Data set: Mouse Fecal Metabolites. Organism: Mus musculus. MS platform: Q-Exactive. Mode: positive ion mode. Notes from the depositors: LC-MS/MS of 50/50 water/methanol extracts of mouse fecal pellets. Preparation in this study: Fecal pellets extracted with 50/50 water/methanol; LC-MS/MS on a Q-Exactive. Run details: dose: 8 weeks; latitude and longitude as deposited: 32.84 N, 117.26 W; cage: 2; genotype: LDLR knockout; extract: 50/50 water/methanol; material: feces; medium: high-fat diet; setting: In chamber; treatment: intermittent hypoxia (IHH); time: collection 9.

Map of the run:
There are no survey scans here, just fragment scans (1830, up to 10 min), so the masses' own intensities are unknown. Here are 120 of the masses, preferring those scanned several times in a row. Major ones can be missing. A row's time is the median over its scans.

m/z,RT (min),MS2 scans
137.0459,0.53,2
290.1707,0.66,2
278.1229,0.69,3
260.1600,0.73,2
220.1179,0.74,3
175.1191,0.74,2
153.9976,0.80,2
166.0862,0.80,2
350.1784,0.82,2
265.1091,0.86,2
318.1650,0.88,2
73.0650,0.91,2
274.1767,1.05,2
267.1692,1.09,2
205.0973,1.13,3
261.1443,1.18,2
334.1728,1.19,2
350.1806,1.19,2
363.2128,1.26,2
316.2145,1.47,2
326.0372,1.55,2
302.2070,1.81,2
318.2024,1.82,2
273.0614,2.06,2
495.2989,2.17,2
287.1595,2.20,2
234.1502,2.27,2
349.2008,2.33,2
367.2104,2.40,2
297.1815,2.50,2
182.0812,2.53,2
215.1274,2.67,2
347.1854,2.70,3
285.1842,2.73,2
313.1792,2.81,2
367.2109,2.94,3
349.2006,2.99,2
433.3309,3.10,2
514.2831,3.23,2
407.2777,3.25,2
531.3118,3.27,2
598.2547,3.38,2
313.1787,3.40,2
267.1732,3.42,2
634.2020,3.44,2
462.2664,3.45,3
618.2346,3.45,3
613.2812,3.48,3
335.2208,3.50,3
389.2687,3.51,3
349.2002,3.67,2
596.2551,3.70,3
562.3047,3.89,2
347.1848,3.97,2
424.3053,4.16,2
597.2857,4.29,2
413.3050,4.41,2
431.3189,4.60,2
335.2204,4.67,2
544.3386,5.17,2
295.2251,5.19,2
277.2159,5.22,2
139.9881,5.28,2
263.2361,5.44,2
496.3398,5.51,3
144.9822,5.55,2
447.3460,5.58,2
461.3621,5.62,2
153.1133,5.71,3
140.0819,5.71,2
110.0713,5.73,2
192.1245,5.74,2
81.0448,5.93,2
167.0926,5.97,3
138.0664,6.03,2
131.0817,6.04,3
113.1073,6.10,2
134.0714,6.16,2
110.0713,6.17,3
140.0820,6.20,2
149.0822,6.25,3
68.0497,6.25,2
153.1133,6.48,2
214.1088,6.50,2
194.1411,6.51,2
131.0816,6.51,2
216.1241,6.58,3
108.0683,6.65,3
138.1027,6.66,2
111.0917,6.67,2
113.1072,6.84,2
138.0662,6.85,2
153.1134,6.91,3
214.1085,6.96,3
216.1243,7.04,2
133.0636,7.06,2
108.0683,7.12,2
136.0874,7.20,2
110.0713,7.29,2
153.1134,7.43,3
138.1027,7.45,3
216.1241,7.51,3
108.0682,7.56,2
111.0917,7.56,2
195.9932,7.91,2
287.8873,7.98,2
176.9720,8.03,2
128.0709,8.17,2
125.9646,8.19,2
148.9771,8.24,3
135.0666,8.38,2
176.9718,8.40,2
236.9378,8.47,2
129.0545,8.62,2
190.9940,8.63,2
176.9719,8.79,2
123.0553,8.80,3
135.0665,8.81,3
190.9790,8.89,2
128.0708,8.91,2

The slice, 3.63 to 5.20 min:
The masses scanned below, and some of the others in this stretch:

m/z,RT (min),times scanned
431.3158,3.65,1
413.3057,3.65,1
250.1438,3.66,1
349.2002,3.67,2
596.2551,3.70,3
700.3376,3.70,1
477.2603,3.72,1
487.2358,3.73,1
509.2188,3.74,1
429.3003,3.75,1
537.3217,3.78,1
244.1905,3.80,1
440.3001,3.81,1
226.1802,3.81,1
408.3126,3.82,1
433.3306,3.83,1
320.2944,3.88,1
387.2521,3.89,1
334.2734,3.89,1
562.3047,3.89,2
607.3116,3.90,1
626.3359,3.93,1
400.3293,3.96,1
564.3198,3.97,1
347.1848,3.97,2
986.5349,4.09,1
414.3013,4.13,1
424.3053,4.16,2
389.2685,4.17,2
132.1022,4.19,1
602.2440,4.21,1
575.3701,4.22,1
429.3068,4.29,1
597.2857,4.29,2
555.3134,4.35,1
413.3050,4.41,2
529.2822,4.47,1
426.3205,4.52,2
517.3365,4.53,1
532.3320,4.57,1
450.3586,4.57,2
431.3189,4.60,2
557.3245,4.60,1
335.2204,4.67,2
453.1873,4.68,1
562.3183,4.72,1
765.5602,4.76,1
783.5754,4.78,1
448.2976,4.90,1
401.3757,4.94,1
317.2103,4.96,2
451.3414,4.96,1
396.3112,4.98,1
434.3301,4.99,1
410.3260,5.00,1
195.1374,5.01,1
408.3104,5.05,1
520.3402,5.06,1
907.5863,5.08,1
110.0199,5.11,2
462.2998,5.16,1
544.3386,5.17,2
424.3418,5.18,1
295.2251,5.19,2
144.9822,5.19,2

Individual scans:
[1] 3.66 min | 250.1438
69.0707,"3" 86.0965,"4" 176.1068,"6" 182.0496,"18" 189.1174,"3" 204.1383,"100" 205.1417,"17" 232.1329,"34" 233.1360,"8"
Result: Ion formula C14H20NO3+; adduct and structure open. Confidence 1.00.
Peak formulas, by exact mass: 86.0965 = C5H12N+; 176.1068 = C11H14NO+ loss of C3H6O2; 204.1383 = C13H18NO+ loss of CH2O2; 232.1329 = C14H18NO2+ loss of H2O

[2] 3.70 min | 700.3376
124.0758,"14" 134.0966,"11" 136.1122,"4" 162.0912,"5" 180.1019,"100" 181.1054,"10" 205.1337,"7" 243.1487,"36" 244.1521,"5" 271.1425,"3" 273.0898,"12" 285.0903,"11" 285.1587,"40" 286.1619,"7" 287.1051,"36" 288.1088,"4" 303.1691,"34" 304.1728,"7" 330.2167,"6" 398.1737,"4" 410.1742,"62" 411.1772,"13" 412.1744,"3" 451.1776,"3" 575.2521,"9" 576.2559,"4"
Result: Likely formula C35H49N5O8S ([M+H]+, ion C35H50N5O8S+). Confidence 0.93. Likely class: Tetrapyrroles and derivatives.
Peak formulas, by exact mass: 124.0758 = C7H10NO+; 134.0966 = C9H12N+; 162.0912 = C10H12NO+; 180.1019 = C10H14NO2+; 205.1337 = C12H17N2O+; 243.1487 = C15H19N2O+; 303.1691 = C17H23N2O3+; 330.2167 = C19H28N3O2+; 410.1742 = C19H28N3O5S+; 575.2521 = C28H39N4O7S+
Possible structures for C35H49N5O8S [M+H]+ (probability): CCC1=C(C)C(Cc2[nH]c(Cc3[nH]c(CC4NC(=O)C(C)=C4CC)c(C)c3CCC(=O)O)c(CCC(=O)NCCS(=O)(=O)O)c2C)NC1=O (in silico) 0.06; CCC1=C(C)C(Cc2[nH]c(Cc3[nH]c(CC4NC(=O)C(C)=C4CC)c(C)c3CCC(=O)NCCS(=O)(=O)O)c(CCC(=O)O)c2C)NC1=O (in silico) 0.05; something else 0.89

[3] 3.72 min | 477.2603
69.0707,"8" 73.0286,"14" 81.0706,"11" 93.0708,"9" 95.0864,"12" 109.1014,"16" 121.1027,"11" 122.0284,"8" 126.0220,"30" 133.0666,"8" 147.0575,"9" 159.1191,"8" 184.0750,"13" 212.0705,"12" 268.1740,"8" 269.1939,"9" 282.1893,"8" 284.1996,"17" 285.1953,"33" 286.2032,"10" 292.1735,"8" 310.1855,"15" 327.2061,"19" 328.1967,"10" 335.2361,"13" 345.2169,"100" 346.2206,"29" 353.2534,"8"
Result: Losses from the precursor: C5H8O4 to 345.2169. By mass alone: 109.1014 C8H13+, 95.0864 C7H11+, 93.0708 C7H9+, 81.0706 C6H9+, 73.0286 C3H5O2+, 69.0707 C5H9+.

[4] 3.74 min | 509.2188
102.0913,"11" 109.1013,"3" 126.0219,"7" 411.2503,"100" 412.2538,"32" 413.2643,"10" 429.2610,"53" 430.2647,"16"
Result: Likely formula C24H38O8S ([M+Na]+, ion C24H38NaO8S+). Confidence 0.97. Likely class: Steroids and steroid derivatives.
Peak formulas, by exact mass: 411.2503 = C24H36NaO4+ loss of H2O4S; 413.2643 = C24H38NaO4+ loss of O4S; 429.2610 = C24H38NaO5+ loss of SO3
Possible structures for C24H38O8S [M+Na]+ (probability): CC(CCC(=O)O)C1CCC2C3C(O)CC4CC(OS(=O)(=O)O)CCC4(C)C3CC(=O)C12C (in silico) 0.13; CC(CCC(=O)O)C1CCC2C3C(OS(=O)(=O)O)CC4CC(=O)CCC4(C)C3CC(O)C12C 0.13; CC(CCC(=O)O)C1CCC2C3C(=O)CC4CC(O)CCC4(C)C3CC(OS(=O)(=O)O)C12C (in silico) 0.03; something else 0.71

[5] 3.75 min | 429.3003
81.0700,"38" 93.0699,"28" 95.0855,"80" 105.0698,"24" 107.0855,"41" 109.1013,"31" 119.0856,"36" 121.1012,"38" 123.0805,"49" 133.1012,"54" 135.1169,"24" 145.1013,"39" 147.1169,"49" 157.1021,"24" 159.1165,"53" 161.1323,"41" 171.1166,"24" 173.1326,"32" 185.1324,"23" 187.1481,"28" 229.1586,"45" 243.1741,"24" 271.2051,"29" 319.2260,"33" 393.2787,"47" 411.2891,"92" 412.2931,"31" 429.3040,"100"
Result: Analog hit: 3-Dehydrocholic acid | CC(CCC(=O)O)C1CCC2C3C(O)CC4CC(=O)CCC4(C)C3CC(O)C12C | [M+H-2H2O]+ | delta +58.0419 | +C3H6O. 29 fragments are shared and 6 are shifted. Ion formula C27H41O4+. The scaffold is a hypothesis.
Peak formulas, by exact mass: 95.0855 = C7H11+; 105.0698 = C8H9+; 107.0855 = C8H11+; 109.1013 = C8H13+; 119.0856 = C9H11+; 121.1012 = C9H13+; 123.0805 = C8H11O+; 133.1012 = C10H13+; 135.1169 = C10H15+; 145.1013 = C11H13+; 147.1169 = C11H15+; 157.1021 = C12H13+; 159.1165 = C12H15+; 161.1323 = C12H17+; 171.1166 = C13H15+; 173.1326 = C13H17+; 185.1324 = C14H17+; 187.1481 = C14H19+; 229.1586 = C16H21O+; 243.1741 = C17H23O+; 271.2051 = C19H27O+; 319.2260 = C20H31O3+; 393.2787 = C27H37O2+ loss of 2 H2O; 411.2891 = C27H39O3+ loss of H2O; 429.3040 = precursor

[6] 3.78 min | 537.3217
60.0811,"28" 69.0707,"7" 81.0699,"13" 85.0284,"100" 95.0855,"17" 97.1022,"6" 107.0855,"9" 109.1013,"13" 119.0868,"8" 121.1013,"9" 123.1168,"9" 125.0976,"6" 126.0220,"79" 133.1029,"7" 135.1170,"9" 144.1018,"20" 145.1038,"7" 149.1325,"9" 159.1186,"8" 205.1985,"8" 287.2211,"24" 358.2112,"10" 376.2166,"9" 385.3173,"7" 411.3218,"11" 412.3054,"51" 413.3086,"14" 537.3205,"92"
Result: Likely formula C25H48N2O8S ([M+H]+, ion C25H49N2O8S+). Confidence 0.96.
Peak formulas, by exact mass: 60.0811 = C3H10N+; 69.0707 = C5H9+; 81.0699 = C6H9+; 85.0284 = C4H5O2+; 95.0855 = C7H11+; 97.1022 = C7H13+; 107.0855 = C8H11+; 109.1013 = C8H13+; 121.1013 = C9H13+; 123.1168 = C9H15+; 126.0220 = C2H8NO3S+; 135.1170 = C10H15+; 144.1018 = C7H14NO2+; 149.1325 = C11H17+; 287.2211 = C16H31O4+; 376.2166 = C18H34NO5S+; 411.3218 = C23H43N2O4+; 412.3054 = C23H42NO5+; 537.3205 = precursor
Possible structures for C25H48N2O8S [M+H]+ (probability): C[N+](C)(C)CC(CC(=O)[O-])OC(=O)CCCCCCCCCCCCCCC(=O)NCCS(=O)(=O)O (in silico) 0.21; something else 0.79

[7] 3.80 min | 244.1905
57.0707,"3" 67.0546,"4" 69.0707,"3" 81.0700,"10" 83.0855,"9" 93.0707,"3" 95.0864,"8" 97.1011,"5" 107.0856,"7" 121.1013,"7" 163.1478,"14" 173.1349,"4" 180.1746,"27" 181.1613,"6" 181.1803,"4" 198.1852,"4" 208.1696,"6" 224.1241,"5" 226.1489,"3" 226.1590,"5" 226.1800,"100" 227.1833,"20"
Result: Likely formula C13H25NO3 ([M+H]+, ion C13H26NO3+). Confidence 0.97. Likely class: Fatty Acyls.
Peak formulas, by exact mass: 81.0700 = C6H9+; 83.0855 = C6H11+; 95.0864 = C7H11+; 97.1011 = C7H13+; 107.0856 = C8H11+; 121.1013 = C9H13+; 163.1478 = C12H19+; 180.1746 = C12H22N+ loss of CH2O2 + H2O; 198.1852 = C12H24NO+ loss of CH2O2; 208.1696 = C13H22NO+ loss of 2 H2O; 226.1800 = C13H24NO2+ loss of H2O
Possible structures for C13H25NO3 [M+H]+ (probability): 13-amino-13-oxotridecanoic acid, NC(=O)CCCCCCCCCCCC(=O)O (in silico) 0.21; something else 0.79

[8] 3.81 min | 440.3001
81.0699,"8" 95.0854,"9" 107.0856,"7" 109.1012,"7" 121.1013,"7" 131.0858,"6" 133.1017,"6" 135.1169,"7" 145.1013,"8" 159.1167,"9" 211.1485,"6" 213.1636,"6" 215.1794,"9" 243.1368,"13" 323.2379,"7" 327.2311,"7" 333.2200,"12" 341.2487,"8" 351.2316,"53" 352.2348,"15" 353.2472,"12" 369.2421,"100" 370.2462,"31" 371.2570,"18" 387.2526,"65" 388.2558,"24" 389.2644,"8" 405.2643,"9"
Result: Likely formula C24H38O6 ([M+NH4]+, ion C24H42NO6+). Confidence 0.99. Likely class: Steroids and steroid derivatives.
Peak formulas, by exact mass: 81.0699 = C6H9+; 95.0854 = C7H11+; 107.0856 = C8H11+; 109.1012 = C8H13+; 121.1013 = C9H13+; 131.0858 = C10H11+; 133.1017 = C10H13+; 135.1169 = C10H15+; 145.1013 = C11H13+; 159.1167 = C12H15+; 211.1485 = C16H19+; 213.1636 = C16H21+; 215.1794 = C16H23+; 323.2379 = C23H31O+; 327.2311 = C22H31O2+; 341.2487 = C23H33O2+; 351.2316 = C24H31O2+; 369.2421 = C24H33O3+; 387.2526 = C24H35O4+ loss of 2 H2O + NH3; 405.2643 = C24H37O5+ loss of H2O + NH3
Possible structures for C24H38O6 [M+NH4]+ (probability): CC(CCC(=O)O)C1CCC2C3C(=O)C(O)C4CC(O)CCC4(C)C3CC(O)C12C 0.08; CC(CCC(=O)O)C1CCC2C3C(O)CC4CC(O)CCC4(C)C3C(O)C(=O)C12C 0.05; something else 0.87

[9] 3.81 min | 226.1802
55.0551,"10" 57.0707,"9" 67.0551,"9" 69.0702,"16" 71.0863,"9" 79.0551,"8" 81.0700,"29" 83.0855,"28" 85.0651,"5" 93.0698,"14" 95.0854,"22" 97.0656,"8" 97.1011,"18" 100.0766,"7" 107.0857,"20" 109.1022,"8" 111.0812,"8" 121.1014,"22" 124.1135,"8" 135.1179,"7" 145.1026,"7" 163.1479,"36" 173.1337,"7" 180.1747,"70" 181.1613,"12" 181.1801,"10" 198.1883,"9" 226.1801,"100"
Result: Appears at about the same time as scan 7, and the two masses fit one molecule, C13H25NO3, as [M+H]+ there and [M+H-H2O]+ here. So this ion is probably C13H24NO2+.
Peak formulas, by exact mass: 55.0551 = C4H7+; 57.0707 = C4H9+; 67.0551 = C5H7+; 69.0702 = C5H9+; 71.0863 = C5H11+; 79.0551 = C6H7+; 81.0700 = C6H9+; 83.0855 = C6H11+; 85.0651 = C5H9O+; 93.0698 = C7H9+; 95.0854 = C7H11+; 97.0656 = C6H9O+; 97.1011 = C7H13+; 100.0766 = C5H10NO+; 107.0857 = C8H11+; 109.1022 = C8H13+; 111.0812 = C7H11O+; 121.1014 = C9H13+; 135.1179 = C10H15+ loss of C3H9NO2; 163.1479 = C12H19+ loss of CH5NO2; 180.1747 = C12H22N+ loss of CH2O2; 226.1801 = precursor

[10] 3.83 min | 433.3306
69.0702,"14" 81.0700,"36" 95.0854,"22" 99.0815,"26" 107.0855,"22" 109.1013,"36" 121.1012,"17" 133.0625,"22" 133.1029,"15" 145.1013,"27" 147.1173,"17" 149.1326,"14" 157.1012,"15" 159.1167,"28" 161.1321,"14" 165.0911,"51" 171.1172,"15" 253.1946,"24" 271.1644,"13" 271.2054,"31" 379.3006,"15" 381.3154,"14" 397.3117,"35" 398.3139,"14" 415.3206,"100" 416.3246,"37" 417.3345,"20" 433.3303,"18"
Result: Ion formula C27H45O4+; adduct and structure open. Confidence 1.00.
Peak formulas, by exact mass: 69.0702 = C5H9+; 81.0700 = C6H9+; 95.0854 = C7H11+; 99.0815 = C6H11O+; 107.0855 = C8H11+; 109.1013 = C8H13+; 121.1012 = C9H13+; 145.1013 = C11H13+; 147.1173 = C11H15+; 149.1326 = C11H17+; 157.1012 = C12H13+; 159.1167 = C12H15+; 161.1321 = C12H17+; 165.0911 = C10H13O2+; 171.1172 = C13H15+; 271.2054 = C19H27O+; 379.3006 = C27H39O+ loss of 3 H2O; 397.3117 = C27H41O2+ loss of 2 H2O; 415.3206 = C27H43O3+ loss of H2O; 433.3303 = precursor
Possible structures for C27H44O4 [M+H]+ (probability): Calcitetrol, C=C1C(=CC=C2CCCC3(C)C2CCC3C(C)CCC(O)C(C)(C)O)CC(O)CC1O 0.12; something else 0.88

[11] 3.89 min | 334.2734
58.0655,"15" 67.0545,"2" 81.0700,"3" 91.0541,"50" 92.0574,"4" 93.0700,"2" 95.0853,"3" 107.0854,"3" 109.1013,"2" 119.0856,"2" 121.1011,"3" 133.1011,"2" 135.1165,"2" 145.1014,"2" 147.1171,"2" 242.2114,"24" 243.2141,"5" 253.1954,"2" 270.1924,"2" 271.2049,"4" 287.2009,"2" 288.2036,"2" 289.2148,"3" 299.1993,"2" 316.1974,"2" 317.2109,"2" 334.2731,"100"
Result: Likely formula C21H36NO2 ([M]+, ion C21H36NO2+). Confidence 0.93. Likely class: Benzene and substituted derivatives.
Peak formulas, by exact mass: 58.0655 = C3H8N+; 81.0700 = C6H9+; 91.0541 = C7H7+; 95.0853 = C7H11+; 107.0854 = C8H11+; 109.1013 = C8H13+; 121.1011 = C9H13+; 133.1011 = C10H13+; 145.1014 = C11H13+; 147.1171 = C11H15+; 242.2114 = C14H28NO2+ loss of C7H8; 271.2049 = C19H27O+; 289.2148 = C19H29O2+ loss of C2H7N; 334.2731 = precursor
Possible structures for C21H36NO2 [M]+ (probability): C[N+](C)(CCCCCCCCCCCC(=O)O)Cc1ccccc1 (in silico) 0.22; something else 0.78

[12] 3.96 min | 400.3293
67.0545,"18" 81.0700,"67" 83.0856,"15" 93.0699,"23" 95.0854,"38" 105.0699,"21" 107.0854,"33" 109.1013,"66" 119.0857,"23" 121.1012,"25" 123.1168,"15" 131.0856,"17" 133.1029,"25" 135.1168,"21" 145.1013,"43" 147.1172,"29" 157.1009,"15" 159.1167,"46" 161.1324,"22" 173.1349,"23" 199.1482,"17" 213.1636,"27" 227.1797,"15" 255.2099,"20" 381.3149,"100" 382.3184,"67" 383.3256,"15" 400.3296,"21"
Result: Ion formula C27H43O2+; adduct and structure open. Confidence 0.98. Likely class: Steroids and steroid derivatives. The selected precursor is its M+1 isotope peak.

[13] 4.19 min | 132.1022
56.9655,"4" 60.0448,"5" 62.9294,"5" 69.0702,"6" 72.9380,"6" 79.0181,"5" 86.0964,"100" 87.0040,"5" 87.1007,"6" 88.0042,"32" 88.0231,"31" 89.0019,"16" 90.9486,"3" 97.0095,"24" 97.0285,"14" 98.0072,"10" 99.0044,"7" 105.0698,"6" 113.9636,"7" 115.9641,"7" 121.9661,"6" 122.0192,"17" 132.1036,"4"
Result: Likely formula C6H13NO2 ([M+H]+, ion C6H14NO2+). Much of the strong signal is not assigned to this ion.

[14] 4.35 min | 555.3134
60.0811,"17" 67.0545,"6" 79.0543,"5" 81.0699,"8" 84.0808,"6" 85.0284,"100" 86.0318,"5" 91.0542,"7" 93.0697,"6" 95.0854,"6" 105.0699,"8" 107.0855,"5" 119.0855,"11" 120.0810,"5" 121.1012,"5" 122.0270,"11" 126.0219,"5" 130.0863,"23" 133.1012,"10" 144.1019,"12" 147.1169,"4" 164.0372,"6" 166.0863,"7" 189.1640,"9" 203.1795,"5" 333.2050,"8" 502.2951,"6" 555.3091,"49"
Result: By mass alone: 133.1012 C10H13+, 119.0855 C9H11+, 107.0855 C8H11+, 105.0699 C8H9+, 95.0854 C7H11+, 93.0697 C7H9+, 91.0542 C7H7+, 85.0284 C4H5O2+, 84.0808 C5H10N+, 81.0699 C6H9+, 67.0545 C5H7+, 60.0811 C3H10N+.

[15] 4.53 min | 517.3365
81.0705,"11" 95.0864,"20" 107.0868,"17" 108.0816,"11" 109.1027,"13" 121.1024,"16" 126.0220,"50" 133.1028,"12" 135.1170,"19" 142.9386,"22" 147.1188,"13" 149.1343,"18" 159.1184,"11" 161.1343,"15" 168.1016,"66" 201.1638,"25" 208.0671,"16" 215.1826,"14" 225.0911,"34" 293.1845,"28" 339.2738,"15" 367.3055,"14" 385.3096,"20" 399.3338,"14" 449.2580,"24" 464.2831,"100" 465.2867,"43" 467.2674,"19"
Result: By mass alone: 135.1170 C10H15+, 108.0816 C7H10N+, 95.0864 C7H11+, 81.0705 C6H9+.

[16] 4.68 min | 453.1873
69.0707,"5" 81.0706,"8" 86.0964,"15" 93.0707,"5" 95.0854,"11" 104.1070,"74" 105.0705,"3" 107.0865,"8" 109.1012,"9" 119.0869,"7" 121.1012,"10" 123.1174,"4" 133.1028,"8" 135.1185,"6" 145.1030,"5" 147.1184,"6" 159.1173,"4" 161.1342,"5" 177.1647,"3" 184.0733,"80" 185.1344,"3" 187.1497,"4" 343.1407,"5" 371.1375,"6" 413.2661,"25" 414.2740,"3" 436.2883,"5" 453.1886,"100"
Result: By mass alone: 121.1012 C9H13+, 109.1012 C8H13+, 107.0865 C8H11+, 104.1070 C5H14NO+, 95.0854 C7H11+, 93.0707 C7H9+, 86.0964 C5H12N+, 81.0706 C6H9+, 69.0707 C5H9+.

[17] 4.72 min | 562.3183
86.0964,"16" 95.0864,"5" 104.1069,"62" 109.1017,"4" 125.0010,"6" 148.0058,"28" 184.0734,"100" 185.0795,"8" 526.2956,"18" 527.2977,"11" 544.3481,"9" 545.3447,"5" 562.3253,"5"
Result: Losses from the precursor: 2 H2O to 526.2956. By mass alone: 104.1069 C5H14NO+, 95.0864 C7H11+, 86.0964 C5H12N+.

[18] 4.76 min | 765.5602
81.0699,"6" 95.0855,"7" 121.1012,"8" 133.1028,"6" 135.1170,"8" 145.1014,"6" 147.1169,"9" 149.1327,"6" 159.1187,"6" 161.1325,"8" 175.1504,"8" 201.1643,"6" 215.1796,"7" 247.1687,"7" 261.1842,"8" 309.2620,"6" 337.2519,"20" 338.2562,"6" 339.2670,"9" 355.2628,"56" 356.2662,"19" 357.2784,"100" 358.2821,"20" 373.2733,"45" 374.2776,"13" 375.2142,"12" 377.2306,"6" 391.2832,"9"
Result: Likely formula C48H76O7 ([M+H]+, ion C48H77O7+). Confidence 0.74.
Peak formulas, by exact mass: 81.0699 = C6H9+; 95.0855 = C7H11+; 121.1012 = C9H13+; 135.1170 = C10H15+; 145.1014 = C11H13+; 147.1169 = C11H15+; 149.1327 = C11H17+; 161.1325 = C12H17+; 201.1643 = C15H21+; 215.1796 = C16H23+; 247.1687 = C16H23O2+; 261.1842 = C17H25O2+; 337.2519 = C24H33O+; 339.2670 = C24H35O+; 355.2628 = C24H35O2+; 357.2784 = C24H37O2+; 373.2733 = C24H37O3+; 375.2142 = C22H31O5+; 377.2306 = C22H33O5+; 391.2832 = C24H39O4+
Possible structures (probability): CC(CCC(=O)OC1CCC2(C)C(C1)CC(O)C1C2CCC2(C)C(C(C)CCC(=O)O)CCC12)C1CCC2C3C(=O)CC4CC(O)CCC4(C)C3CCC12C as [M+H]+ 0.26; CC(CCC(=O)O)C1CCC2C3C(O)CC4CC(OC(=O)CCC(C)C5CCC6C7C(O)CC8CC(O)CCC8(C)C7CC(O)C56C)CCC4(C)C3CCC12C as [M+H-H2O]+ 0.09; CC(CCC(=O)OC1CCC2(C)C(CCC3C2CC(O)C2(C)C(C(C)CCC(=O)O)CCC32)C1)C1CCC2C3CCC4CC(O)CCC4(C)C3CC(=O)C12C as [M+H]+ 0.04; CC(CCC(=O)O)C1CCC2C3C(O)CC4CC(OC(=O)CCC(C)C5CCC6C7CCC8CC(O)CCC8(C)C7CC(=O)C56C)CCC4(C)C3CCC12C as [M+H]+ (in silico) 0.03; something else 0.58

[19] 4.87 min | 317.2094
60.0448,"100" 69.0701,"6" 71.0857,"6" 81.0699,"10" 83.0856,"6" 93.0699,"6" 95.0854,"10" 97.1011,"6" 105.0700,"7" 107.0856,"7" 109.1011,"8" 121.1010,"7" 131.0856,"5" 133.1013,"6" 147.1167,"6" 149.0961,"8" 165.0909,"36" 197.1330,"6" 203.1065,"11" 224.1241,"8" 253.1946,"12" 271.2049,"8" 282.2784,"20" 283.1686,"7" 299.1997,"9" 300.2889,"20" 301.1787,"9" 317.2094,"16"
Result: Ion formula C18H30NaO3+; adduct and structure open. This ion alone may not settle the call. Much of the strong signal is not assigned to this ion.

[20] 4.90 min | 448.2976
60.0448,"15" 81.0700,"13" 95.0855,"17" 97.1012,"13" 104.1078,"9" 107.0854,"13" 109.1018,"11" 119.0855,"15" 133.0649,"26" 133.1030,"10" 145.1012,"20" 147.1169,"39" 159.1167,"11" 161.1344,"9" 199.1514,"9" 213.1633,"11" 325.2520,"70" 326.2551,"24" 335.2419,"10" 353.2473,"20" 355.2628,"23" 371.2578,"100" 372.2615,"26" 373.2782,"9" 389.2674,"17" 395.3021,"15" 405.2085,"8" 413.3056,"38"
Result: By mass alone: 159.1167 C12H15+, 147.1169 C11H15+, 145.1012 C11H13+, 119.0855 C9H11+, 109.1018 C8H13+, 107.0854 C8H11+, 104.1078 C5H14NO+, 97.1012 C7H13+, 95.0855 C7H11+, 81.0700 C6H9+, 60.0448 C2H6NO+.

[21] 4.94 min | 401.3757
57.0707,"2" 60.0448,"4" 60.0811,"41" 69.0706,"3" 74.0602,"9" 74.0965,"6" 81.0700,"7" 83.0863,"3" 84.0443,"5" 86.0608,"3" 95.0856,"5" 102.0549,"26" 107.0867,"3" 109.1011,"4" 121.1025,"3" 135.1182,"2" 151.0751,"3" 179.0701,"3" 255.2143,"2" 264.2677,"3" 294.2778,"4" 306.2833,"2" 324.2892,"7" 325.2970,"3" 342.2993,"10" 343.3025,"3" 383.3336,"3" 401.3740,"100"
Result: By mass alone: 109.1011 C8H13+, 102.0549 C4H8NO2+, 95.0856 C7H11+, 86.0608 C4H8NO+, 84.0443 C4H6NO+, 83.0863 C6H11+, 81.0700 C6H9+, 74.0965 C4H12N+, 74.0602 C3H8NO+, 69.0706 C5H9+, 60.0811 C3H10N+, 60.0448 C2H6NO+, 57.0707 C4H9+.

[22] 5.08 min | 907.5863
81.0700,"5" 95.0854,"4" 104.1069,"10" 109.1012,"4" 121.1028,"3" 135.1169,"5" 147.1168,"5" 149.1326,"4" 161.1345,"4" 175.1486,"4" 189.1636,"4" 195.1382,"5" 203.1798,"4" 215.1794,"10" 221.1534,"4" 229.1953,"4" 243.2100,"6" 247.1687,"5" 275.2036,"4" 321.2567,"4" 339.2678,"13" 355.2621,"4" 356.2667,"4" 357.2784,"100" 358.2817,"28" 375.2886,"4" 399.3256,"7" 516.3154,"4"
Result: By mass alone: 135.1169 C10H15+, 104.1069 C5H14NO+.

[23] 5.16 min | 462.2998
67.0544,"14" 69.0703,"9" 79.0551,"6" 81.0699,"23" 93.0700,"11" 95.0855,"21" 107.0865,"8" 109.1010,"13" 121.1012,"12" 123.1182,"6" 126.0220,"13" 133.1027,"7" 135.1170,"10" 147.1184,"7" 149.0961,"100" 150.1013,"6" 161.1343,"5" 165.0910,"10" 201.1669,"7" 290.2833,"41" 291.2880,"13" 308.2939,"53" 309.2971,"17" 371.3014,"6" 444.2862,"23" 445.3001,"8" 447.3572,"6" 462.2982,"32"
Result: Ion formula probably C23H45NO6P+. This ion alone may not settle the call. Confidence 0.67.
Peak formulas, by exact mass: 67.0544 = C5H7+; 69.0703 = C5H9+; 79.0551 = C6H7+; 81.0699 = C6H9+; 93.0700 = C7H9+; 95.0855 = C7H11+; 107.0865 = C8H11+; 109.1010 = C8H13+; 121.1012 = C9H13+; 135.1170 = C10H15+; 149.0961 = C10H13O+; 165.0910 = C10H13O2+; 290.2833 = C20H36N+; 308.2939 = C20H38NO+; 444.2862 = C23H43NO5P+ loss of H2O; 462.2982 = precursor

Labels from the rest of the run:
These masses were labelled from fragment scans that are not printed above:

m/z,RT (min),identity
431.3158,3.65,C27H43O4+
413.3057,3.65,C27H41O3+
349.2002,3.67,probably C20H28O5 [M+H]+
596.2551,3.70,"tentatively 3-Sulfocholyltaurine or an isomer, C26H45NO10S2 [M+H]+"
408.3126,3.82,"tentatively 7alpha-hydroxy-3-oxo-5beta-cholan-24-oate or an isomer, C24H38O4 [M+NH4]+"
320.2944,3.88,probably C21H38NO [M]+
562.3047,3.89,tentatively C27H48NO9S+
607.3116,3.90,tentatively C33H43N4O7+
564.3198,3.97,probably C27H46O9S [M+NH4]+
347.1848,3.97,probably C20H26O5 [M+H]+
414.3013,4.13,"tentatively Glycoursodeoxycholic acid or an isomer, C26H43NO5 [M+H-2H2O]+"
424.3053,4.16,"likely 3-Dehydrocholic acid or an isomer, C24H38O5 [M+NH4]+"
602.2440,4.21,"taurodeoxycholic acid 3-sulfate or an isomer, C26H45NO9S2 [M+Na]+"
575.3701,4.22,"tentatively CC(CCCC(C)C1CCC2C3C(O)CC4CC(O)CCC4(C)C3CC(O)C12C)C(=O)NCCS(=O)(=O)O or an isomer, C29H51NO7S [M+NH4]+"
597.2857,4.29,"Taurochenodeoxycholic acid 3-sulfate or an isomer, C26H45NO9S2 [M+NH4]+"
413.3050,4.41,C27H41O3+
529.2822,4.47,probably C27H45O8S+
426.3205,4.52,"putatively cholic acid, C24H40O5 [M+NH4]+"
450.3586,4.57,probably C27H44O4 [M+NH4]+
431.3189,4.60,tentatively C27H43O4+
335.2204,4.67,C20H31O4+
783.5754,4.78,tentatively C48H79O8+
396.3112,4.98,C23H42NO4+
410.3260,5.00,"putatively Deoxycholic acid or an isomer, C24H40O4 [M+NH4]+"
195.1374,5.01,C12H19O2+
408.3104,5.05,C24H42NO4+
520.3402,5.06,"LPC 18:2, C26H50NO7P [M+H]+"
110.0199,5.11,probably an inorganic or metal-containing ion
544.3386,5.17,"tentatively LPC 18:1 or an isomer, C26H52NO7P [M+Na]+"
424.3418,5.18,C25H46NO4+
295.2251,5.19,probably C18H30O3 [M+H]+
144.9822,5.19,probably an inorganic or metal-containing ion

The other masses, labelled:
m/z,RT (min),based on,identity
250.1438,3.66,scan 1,C14H20NO3+
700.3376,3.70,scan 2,probably C35H49N5O8S [M+H]+
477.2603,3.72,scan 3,unlabelled
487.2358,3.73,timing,probably [M+H]+ of the molecule that gives 509.2188 (C24H38O8S)
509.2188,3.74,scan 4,probably C24H38O8S [M+Na]+
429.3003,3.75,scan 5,C27H41O4+
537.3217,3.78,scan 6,probably C25H48N2O8S [M+H]+
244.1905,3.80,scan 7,probably C13H25NO3 [M+H]+
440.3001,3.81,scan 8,probably C24H38O6 [M+NH4]+
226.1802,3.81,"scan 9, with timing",probably [M+H-H2O]+ of the molecule that gives 244.1905 (C13H25NO3)
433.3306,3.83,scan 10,C27H45O4+
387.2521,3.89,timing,probably [M+H-2H2O]+ of the molecule that gives 440.3001 (C24H38O6)
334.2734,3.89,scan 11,probably C21H36NO2 [M]+
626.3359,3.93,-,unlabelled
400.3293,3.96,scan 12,perhaps an isotope peak of C27H43O2+
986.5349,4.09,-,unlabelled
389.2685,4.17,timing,probably [M+H-H2O]+ of the molecule that gives 424.3053 (likely 3-Dehydrocholic acid or an isomer)
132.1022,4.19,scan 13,probably C6H13NO2 [M+H]+ (the spectrum may be mixed)
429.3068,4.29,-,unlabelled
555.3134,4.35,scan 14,unlabelled
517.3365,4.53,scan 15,unlabelled
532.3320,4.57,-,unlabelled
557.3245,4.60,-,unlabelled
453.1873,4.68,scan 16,unlabelled
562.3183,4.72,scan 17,unlabelled
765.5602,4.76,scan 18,probably C48H76O7 [M+H]+
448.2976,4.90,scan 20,unlabelled
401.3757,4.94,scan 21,unlabelled
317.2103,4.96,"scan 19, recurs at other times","probably C18H30NaO3+ (the spectrum may be mixed) (perhaps background, or a peak's tail)"
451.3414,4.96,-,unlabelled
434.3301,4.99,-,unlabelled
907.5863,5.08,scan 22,unlabelled
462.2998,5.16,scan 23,tentatively C23H45NO6P+

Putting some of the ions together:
- At 3.74 min, 2 masses probably come from one molecule, C24H38O8S: 509.2188 [M+Na]+ and 487.2358 [M+H]+.
- At 3.80 min, 2 masses probably come from one molecule, C13H25NO3: 244.1905 [M+H]+ and 226.1802 [M+H-H2O]+.
- At 3.81 min, 2 masses probably come from one molecule, C24H38O6: 440.3001 [M+NH4]+ and 387.2521 [M+H-2H2O]+.
- At 4.16 min, 2 masses probably come from one molecule, likely 3-Dehydrocholic acid or an isomer (C24H38O5): 424.3053 [M+NH4]+ and 389.2685 [M+H-H2O]+.